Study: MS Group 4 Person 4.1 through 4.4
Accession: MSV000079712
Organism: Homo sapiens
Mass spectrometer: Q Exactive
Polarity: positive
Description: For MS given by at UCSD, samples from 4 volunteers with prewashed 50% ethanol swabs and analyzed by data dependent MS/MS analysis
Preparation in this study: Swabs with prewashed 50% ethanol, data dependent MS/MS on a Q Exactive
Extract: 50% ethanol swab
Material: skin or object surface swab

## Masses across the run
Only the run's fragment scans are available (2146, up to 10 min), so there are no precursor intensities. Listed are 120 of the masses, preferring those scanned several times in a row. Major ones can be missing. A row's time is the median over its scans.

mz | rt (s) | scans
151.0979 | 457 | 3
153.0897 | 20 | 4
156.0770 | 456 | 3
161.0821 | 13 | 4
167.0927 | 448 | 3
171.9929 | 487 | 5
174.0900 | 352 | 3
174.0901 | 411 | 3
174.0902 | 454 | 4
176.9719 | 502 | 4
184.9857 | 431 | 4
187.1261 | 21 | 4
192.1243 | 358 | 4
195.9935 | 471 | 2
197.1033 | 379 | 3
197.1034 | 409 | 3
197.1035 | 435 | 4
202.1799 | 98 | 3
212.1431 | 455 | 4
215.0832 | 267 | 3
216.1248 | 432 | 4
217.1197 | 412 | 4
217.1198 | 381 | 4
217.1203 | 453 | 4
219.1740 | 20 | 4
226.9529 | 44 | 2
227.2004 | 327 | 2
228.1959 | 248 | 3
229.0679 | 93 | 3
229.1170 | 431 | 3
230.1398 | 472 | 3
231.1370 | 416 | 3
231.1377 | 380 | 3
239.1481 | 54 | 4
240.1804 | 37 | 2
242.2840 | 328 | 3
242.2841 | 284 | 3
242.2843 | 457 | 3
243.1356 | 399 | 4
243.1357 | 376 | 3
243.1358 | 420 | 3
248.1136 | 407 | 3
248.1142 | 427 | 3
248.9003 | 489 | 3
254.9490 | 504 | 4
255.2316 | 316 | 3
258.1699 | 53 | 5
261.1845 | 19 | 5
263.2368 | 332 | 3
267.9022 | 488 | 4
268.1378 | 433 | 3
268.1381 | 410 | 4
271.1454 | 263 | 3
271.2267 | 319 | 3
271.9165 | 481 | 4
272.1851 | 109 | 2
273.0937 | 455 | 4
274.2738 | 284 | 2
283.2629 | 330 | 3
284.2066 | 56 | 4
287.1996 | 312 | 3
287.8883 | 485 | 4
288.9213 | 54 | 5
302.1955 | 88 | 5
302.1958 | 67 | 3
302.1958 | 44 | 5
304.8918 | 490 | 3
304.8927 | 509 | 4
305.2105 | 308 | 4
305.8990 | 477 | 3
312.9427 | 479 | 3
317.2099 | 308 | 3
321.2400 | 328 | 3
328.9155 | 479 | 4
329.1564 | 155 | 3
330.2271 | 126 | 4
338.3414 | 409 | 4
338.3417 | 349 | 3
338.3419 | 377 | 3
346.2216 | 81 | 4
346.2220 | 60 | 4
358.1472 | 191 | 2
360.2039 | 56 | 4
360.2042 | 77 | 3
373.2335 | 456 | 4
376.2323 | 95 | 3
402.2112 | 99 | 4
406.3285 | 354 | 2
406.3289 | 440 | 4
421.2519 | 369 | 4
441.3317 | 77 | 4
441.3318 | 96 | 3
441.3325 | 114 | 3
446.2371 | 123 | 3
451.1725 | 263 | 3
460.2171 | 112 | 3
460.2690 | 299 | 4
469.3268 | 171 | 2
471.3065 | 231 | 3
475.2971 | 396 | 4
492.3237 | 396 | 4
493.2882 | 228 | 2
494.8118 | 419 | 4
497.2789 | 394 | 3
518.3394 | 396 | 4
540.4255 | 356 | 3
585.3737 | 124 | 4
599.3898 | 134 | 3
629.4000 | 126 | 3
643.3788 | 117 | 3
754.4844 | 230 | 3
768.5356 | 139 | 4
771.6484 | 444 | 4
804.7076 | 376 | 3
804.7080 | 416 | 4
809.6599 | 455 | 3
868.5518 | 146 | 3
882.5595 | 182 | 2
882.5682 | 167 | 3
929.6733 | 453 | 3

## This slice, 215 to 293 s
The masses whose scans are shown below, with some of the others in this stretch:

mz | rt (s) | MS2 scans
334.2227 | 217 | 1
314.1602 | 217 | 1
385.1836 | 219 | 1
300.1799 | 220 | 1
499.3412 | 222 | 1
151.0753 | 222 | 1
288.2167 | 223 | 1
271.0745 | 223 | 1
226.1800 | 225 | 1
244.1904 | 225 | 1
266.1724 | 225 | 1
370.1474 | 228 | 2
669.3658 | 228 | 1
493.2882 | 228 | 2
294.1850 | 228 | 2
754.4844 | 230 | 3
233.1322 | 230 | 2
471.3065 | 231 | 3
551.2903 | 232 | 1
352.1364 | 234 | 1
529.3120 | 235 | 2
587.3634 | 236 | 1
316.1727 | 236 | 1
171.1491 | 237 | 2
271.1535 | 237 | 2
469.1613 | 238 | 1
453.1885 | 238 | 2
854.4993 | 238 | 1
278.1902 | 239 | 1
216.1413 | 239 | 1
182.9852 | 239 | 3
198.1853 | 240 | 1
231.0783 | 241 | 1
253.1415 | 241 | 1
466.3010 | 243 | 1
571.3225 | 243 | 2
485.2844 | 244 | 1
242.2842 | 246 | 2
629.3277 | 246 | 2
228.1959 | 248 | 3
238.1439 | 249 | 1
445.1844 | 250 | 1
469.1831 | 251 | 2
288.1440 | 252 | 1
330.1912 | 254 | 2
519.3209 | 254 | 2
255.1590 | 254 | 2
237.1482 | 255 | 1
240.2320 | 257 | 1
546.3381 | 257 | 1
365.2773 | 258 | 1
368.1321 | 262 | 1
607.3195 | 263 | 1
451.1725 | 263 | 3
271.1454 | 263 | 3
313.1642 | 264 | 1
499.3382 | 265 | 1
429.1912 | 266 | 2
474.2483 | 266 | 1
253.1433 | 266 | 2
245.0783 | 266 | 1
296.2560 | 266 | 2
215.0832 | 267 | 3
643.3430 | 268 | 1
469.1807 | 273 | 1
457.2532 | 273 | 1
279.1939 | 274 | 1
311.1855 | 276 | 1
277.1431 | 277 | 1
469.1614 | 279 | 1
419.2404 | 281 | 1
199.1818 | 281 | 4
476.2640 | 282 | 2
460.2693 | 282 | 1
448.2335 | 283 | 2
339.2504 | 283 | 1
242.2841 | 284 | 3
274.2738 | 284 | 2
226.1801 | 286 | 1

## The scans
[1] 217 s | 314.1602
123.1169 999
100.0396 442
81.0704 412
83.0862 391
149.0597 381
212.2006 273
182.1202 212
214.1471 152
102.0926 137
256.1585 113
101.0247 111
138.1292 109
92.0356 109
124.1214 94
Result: Precursor loses C6H8O6 to 138.1292. Small ions: 100.0396 C4H6NO2+, 83.0862 C6H11+, 81.0704 C6H9+. Candidate ion formulas, none certain: C15H24NO6+, score 0.39.

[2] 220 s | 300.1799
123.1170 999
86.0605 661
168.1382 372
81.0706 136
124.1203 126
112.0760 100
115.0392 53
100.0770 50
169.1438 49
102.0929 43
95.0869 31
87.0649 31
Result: Fragment formulas: 168.1382 C10H18NO+, 112.0760 C6H10NO+, 86.0605 C4H8NO+, 81.0706 C6H9+. Composition C15H26NO5+; not identified further. (p = 1.00)

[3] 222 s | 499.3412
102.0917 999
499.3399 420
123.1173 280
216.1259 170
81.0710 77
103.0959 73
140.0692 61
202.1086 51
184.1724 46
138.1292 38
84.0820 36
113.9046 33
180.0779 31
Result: Small ions: 102.0917 C5H12NO+.

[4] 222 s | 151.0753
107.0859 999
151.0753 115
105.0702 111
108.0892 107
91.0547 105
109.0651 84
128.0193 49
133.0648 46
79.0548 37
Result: Assigned ions: 107.0859 C8H11+, 105.0702 C8H9+. Ion C9H11O2+, likely [M+H]+ of C9H10O2; structure open. (p = 0.98). Class: Benzene and substituted derivatives.
Ranked candidates for C9H10O2 [M+H]+: 0.23 3,4-Dimethylbenzoic acid, Cc1ccc(C(=O)O)cc1C | 0.09 Hydrocinnamic acid, O=C(O)CCc1ccccc1 | 0.08 3,5-dimethylbenzoic acid, Cc1cc(C)cc(C(=O)O)c1 | 0.07 2,3-dimethylbenzoic acid, Cc1cccc(C(=O)O)c1C | 0.05 2,4-dimethylbenzoic acid, Cc1ccc(C(=O)O)c(C)c1 | 0.48 not listed

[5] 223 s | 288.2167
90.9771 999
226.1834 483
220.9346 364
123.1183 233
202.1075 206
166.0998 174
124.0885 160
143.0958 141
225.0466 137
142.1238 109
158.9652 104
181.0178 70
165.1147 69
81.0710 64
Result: Fragments: 202.1075 C9H16NO4+, 142.1238 C8H16NO+, 81.0710 C6H9+. Ion formula probably C15H30NO4+. Much of the strong signal is not assigned to this ion.

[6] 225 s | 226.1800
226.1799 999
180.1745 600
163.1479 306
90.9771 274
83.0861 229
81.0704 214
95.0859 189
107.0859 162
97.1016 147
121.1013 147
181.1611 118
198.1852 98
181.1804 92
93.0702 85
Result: Assigned ions: 180.1745 C12H22N+, 163.1479 C12H19+, 107.0859 C8H11+, 95.0859 C7H11+, 83.0861 C6H11+, 81.0704 C6H9+. Composition C13H24NO2+; not identified further. (p = 1.00).
Ranked candidates: 0.09 13-amino-13-oxotridecanoic acid, NC(=O)CCCCCCCCCCCC(=O)O as [M+H-H2O]+ (in silico) | 0.03 azacyclotetradecane-2,14-dione, O=C1CCCCCCCCCCCC(=O)N1 as [M+H]+ | 0.03 12-(methylamino)-12-oxododecanoic acid, CNC(=O)CCCCCCCCCCC(=O)O as [M+H-H2O]+ | 0.85 not listed

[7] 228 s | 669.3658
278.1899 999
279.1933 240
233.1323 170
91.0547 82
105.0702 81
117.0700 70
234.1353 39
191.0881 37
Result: Composition C42H50N2NaO4+; not identified further. (p = 0.91).
Ranked candidates for C21H25NO2 [2M+Na]+: 0.15 CN(C)CCCC1(OC=O)c2ccccc2CCc2ccccc21 (in silico) | 0.85 not listed

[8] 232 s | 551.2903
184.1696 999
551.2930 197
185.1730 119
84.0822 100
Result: Candidate ion formulas, none certain: C35H39N2O4+, score 0.15.

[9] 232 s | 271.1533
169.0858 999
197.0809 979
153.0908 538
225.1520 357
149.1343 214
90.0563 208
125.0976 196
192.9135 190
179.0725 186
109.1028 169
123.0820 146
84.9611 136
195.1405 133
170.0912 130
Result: Ion C14H23O5+, likely [M+H]+ of C14H22O5; structure open. (p = 0.96)

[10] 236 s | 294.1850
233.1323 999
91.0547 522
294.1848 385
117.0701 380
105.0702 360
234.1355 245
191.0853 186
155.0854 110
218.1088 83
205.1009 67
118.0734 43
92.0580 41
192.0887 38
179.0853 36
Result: Composition C20H24NO+; not identified further. (p = 1.00)

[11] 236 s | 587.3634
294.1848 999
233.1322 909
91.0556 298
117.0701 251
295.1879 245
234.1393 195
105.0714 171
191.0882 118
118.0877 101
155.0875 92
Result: [2M+H]+ of C20H23NO, probably Amitriptylinoxide, C[N+](C)([O-])CCC=C1c2ccccc2CCc2ccccc21. Another ion of the same compound would help confirm this. (p = 0.71)

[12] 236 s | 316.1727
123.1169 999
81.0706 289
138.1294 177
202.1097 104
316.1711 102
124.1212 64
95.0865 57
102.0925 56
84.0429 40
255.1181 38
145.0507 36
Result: Small ions: 81.0706 C6H9+. Candidate ion formulas, none certain: C19H26NOS+, score 0.30.

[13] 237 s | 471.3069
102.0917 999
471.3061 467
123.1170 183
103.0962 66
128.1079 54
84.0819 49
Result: Ion formula probably C24H43N2O7+. (p = 0.80)

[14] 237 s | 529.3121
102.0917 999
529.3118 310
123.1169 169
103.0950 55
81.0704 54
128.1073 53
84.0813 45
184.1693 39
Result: Small ions: 128.1073 C7H14NO+, 102.0917 C5H12NO+, 81.0704 C6H9+. Candidate ion formulas, none certain: C26H45N2O9+, score 0.45.

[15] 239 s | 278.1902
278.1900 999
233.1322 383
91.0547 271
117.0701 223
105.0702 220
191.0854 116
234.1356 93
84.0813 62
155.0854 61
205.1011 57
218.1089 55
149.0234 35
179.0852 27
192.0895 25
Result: Composition C20H24N+; not identified further. (p = 1.00)

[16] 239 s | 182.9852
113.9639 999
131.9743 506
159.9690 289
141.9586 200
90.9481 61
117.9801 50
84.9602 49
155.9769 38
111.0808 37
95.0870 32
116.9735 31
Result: Likely inorganic or metal-containing ion. (p = 0.80)

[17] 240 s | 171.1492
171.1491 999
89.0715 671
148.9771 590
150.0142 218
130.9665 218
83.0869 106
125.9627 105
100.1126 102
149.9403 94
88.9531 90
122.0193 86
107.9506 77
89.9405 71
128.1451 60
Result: Composition C9H19N2O+; not identified further. This scan alone may not settle the call.

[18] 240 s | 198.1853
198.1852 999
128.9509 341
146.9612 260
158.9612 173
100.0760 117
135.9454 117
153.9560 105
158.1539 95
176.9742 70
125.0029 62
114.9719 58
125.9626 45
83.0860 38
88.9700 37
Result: Ion formula probably C12H24NO+. The call may need more than this one scan.

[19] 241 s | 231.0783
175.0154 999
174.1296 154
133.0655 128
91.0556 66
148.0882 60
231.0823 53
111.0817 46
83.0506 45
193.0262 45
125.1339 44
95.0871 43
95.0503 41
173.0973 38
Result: Precursor loses C4H8 to 175.0154. Candidate ion formulas, none certain: C10H16O4P+, score 0.34.

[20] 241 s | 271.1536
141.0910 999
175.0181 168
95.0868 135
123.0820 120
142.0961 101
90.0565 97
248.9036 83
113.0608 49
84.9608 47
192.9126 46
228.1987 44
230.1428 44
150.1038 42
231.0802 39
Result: Ion C14H23O5+, likely [M+H]+ of C14H22O5; structure open. (p = 0.74).
Ranked candidates: 0.09 CC1CCCC=CC(=O)OC(C)C(O)CCC(=O)O1 as [M+H]+ (in silico) | 0.06 ascr#13, CC(CCCC=CC(=O)O)OC1OC(C)C(O)CC1O as [M+H-H2O]+ | 0.85 not listed

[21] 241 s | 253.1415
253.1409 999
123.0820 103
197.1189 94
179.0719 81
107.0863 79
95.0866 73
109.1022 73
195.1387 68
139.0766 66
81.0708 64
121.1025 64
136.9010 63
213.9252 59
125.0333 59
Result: Composition C12H22NaO4+; not identified further. Another ion of the same compound would help confirm this.

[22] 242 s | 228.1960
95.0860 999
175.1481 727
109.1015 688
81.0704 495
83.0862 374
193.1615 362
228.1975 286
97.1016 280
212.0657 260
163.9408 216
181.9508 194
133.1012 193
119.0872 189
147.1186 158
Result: Composition C13H26NO2+; not identified further. This scan alone may not settle the call. (p = 0.94)

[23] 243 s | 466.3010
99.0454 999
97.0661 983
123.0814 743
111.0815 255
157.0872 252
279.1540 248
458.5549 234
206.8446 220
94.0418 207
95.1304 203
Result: Composition C22H44NO9+; not identified further. This scan alone may not settle the call.

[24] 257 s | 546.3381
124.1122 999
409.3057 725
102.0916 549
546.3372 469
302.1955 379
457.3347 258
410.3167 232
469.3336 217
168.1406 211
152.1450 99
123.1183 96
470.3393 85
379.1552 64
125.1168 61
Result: Small ions: 124.1122 C8H14N+, 102.0916 C5H12NO+.

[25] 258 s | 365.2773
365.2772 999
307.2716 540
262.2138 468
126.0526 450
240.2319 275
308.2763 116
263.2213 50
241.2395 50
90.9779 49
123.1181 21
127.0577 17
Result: Lauramidopropyl betaine, CCCCCCCCCCCC(=O)NCCC[N+](C)(C)CC(=O)[O-] or a close isomer (C19H38N2O3, [M+Na]+). (p = 0.93)

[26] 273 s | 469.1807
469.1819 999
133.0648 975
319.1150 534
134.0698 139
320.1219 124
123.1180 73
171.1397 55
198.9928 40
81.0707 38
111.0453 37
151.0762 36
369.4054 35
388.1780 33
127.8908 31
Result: Ion formula probably C24H30NaO8+. (p = 0.54)

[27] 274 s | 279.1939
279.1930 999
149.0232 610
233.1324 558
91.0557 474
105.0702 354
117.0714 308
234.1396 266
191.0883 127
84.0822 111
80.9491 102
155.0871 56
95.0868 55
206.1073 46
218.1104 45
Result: Small ions: 105.0702 C8H9+.

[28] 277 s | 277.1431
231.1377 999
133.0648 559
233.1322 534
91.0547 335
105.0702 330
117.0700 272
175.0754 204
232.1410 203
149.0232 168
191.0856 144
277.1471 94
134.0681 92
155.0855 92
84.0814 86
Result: Precursor loses CH2O2 to 231.1377. Ion formula probably C16H21O4+. The call may need more than this one scan. (p = 0.59)

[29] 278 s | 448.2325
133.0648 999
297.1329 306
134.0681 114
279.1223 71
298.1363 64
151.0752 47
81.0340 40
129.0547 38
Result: Ion C24H34NO7+, likely [M+NH4]+ of C24H30O7; structure open. (p = 0.91)

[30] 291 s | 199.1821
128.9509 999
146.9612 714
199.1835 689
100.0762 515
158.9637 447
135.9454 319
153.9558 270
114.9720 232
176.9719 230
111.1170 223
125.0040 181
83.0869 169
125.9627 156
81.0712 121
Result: Small ions: 111.1170 C8H15+, 100.0762 C5H10NO+.

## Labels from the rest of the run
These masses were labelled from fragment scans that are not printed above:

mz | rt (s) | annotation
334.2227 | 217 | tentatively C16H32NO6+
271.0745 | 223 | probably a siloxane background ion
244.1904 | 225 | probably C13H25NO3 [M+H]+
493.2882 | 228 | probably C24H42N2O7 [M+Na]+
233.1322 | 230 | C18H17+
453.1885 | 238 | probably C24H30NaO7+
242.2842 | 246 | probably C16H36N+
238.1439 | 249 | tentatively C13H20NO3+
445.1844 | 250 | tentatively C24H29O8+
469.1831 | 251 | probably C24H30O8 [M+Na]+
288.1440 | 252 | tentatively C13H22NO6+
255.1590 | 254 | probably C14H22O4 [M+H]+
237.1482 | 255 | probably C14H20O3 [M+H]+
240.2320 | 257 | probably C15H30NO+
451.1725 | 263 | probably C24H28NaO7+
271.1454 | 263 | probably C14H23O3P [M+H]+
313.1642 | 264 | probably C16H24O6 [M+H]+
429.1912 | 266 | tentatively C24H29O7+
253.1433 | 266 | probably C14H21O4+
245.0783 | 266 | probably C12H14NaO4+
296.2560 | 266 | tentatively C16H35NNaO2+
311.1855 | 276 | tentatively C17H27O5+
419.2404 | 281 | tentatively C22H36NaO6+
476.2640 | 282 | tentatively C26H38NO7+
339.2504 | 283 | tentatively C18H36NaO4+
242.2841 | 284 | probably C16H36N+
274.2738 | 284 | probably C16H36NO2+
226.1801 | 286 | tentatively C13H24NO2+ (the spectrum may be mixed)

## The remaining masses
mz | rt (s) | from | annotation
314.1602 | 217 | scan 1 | no label
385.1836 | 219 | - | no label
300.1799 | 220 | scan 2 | C15H26NO5+
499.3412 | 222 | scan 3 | no label
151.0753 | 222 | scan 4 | probably C9H10O2 [M+H]+
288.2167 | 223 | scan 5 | tentatively C15H30NO4+ (the spectrum may be mixed)
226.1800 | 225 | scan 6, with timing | probably [M+H-H2O]+ of the molecule that gives 244.1904 (C13H25NO3)
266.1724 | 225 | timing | probably [M+Na]+ of the molecule that gives 244.1904 (C13H25NO3)
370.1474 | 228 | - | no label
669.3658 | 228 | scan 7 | C42H50N2NaO4+
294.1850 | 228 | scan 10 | C20H24NO+
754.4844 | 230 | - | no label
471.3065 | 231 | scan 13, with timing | probably [M+H]+ of the molecule that gives 493.2882 (C24H42N2O7)
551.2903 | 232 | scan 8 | no label
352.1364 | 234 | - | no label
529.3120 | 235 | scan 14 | no label
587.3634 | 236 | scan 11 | likely Amitriptylinoxide, C20H23NO [2M+H]+
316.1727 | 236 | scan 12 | no label
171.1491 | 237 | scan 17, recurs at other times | probably C9H19N2O+ (perhaps background, or a peak's tail)
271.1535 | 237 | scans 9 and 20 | probably C14H22O5 [M+H]+
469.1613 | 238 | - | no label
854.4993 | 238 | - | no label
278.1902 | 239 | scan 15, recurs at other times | C20H24N+ (perhaps background, or a peak's tail)
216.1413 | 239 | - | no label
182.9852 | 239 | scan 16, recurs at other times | probably an inorganic or metal-containing ion (perhaps background, or a peak's tail)
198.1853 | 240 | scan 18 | tentatively C12H24NO+
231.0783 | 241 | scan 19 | no label
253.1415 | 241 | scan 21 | probably C12H22NaO4+
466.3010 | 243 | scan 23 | probably C22H44NO9+
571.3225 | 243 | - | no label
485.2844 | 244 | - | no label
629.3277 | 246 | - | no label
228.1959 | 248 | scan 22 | probably C13H26NO2+
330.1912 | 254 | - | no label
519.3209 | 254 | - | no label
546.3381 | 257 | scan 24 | no label
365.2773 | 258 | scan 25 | Lauramidopropyl betaine or an isomer, C19H38N2O3 [M+Na]+, usually a lab contaminant
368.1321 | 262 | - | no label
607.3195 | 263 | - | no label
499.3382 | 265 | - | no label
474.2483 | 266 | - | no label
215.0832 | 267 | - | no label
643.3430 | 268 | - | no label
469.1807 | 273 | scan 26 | tentatively C24H30NaO8+
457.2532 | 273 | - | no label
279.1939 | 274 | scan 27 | no label
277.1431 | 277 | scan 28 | tentatively C16H21O4+
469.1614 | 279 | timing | probably [M+K]+ of the molecule that gives 448.2335 (C24H30O7)
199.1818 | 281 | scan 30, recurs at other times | no label (perhaps background, or a peak's tail)
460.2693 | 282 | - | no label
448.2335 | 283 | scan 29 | probably C24H30O7 [M+NH4]+

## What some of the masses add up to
- At 225 s, 3 masses probably come from one molecule, C13H25NO3: 244.1904 [M+H]+, 266.1724 [M+Na]+ and 226.1800 [M+H-H2O]+.
- At 228 s, 2 masses probably come from one molecule, C24H42N2O7: 493.2882 [M+Na]+ and 471.3065 [M+H]+.
- At 283 s, 2 masses probably come from one molecule, C24H30O7: 448.2335 [M+NH4]+ and 469.1614 [M+K]+.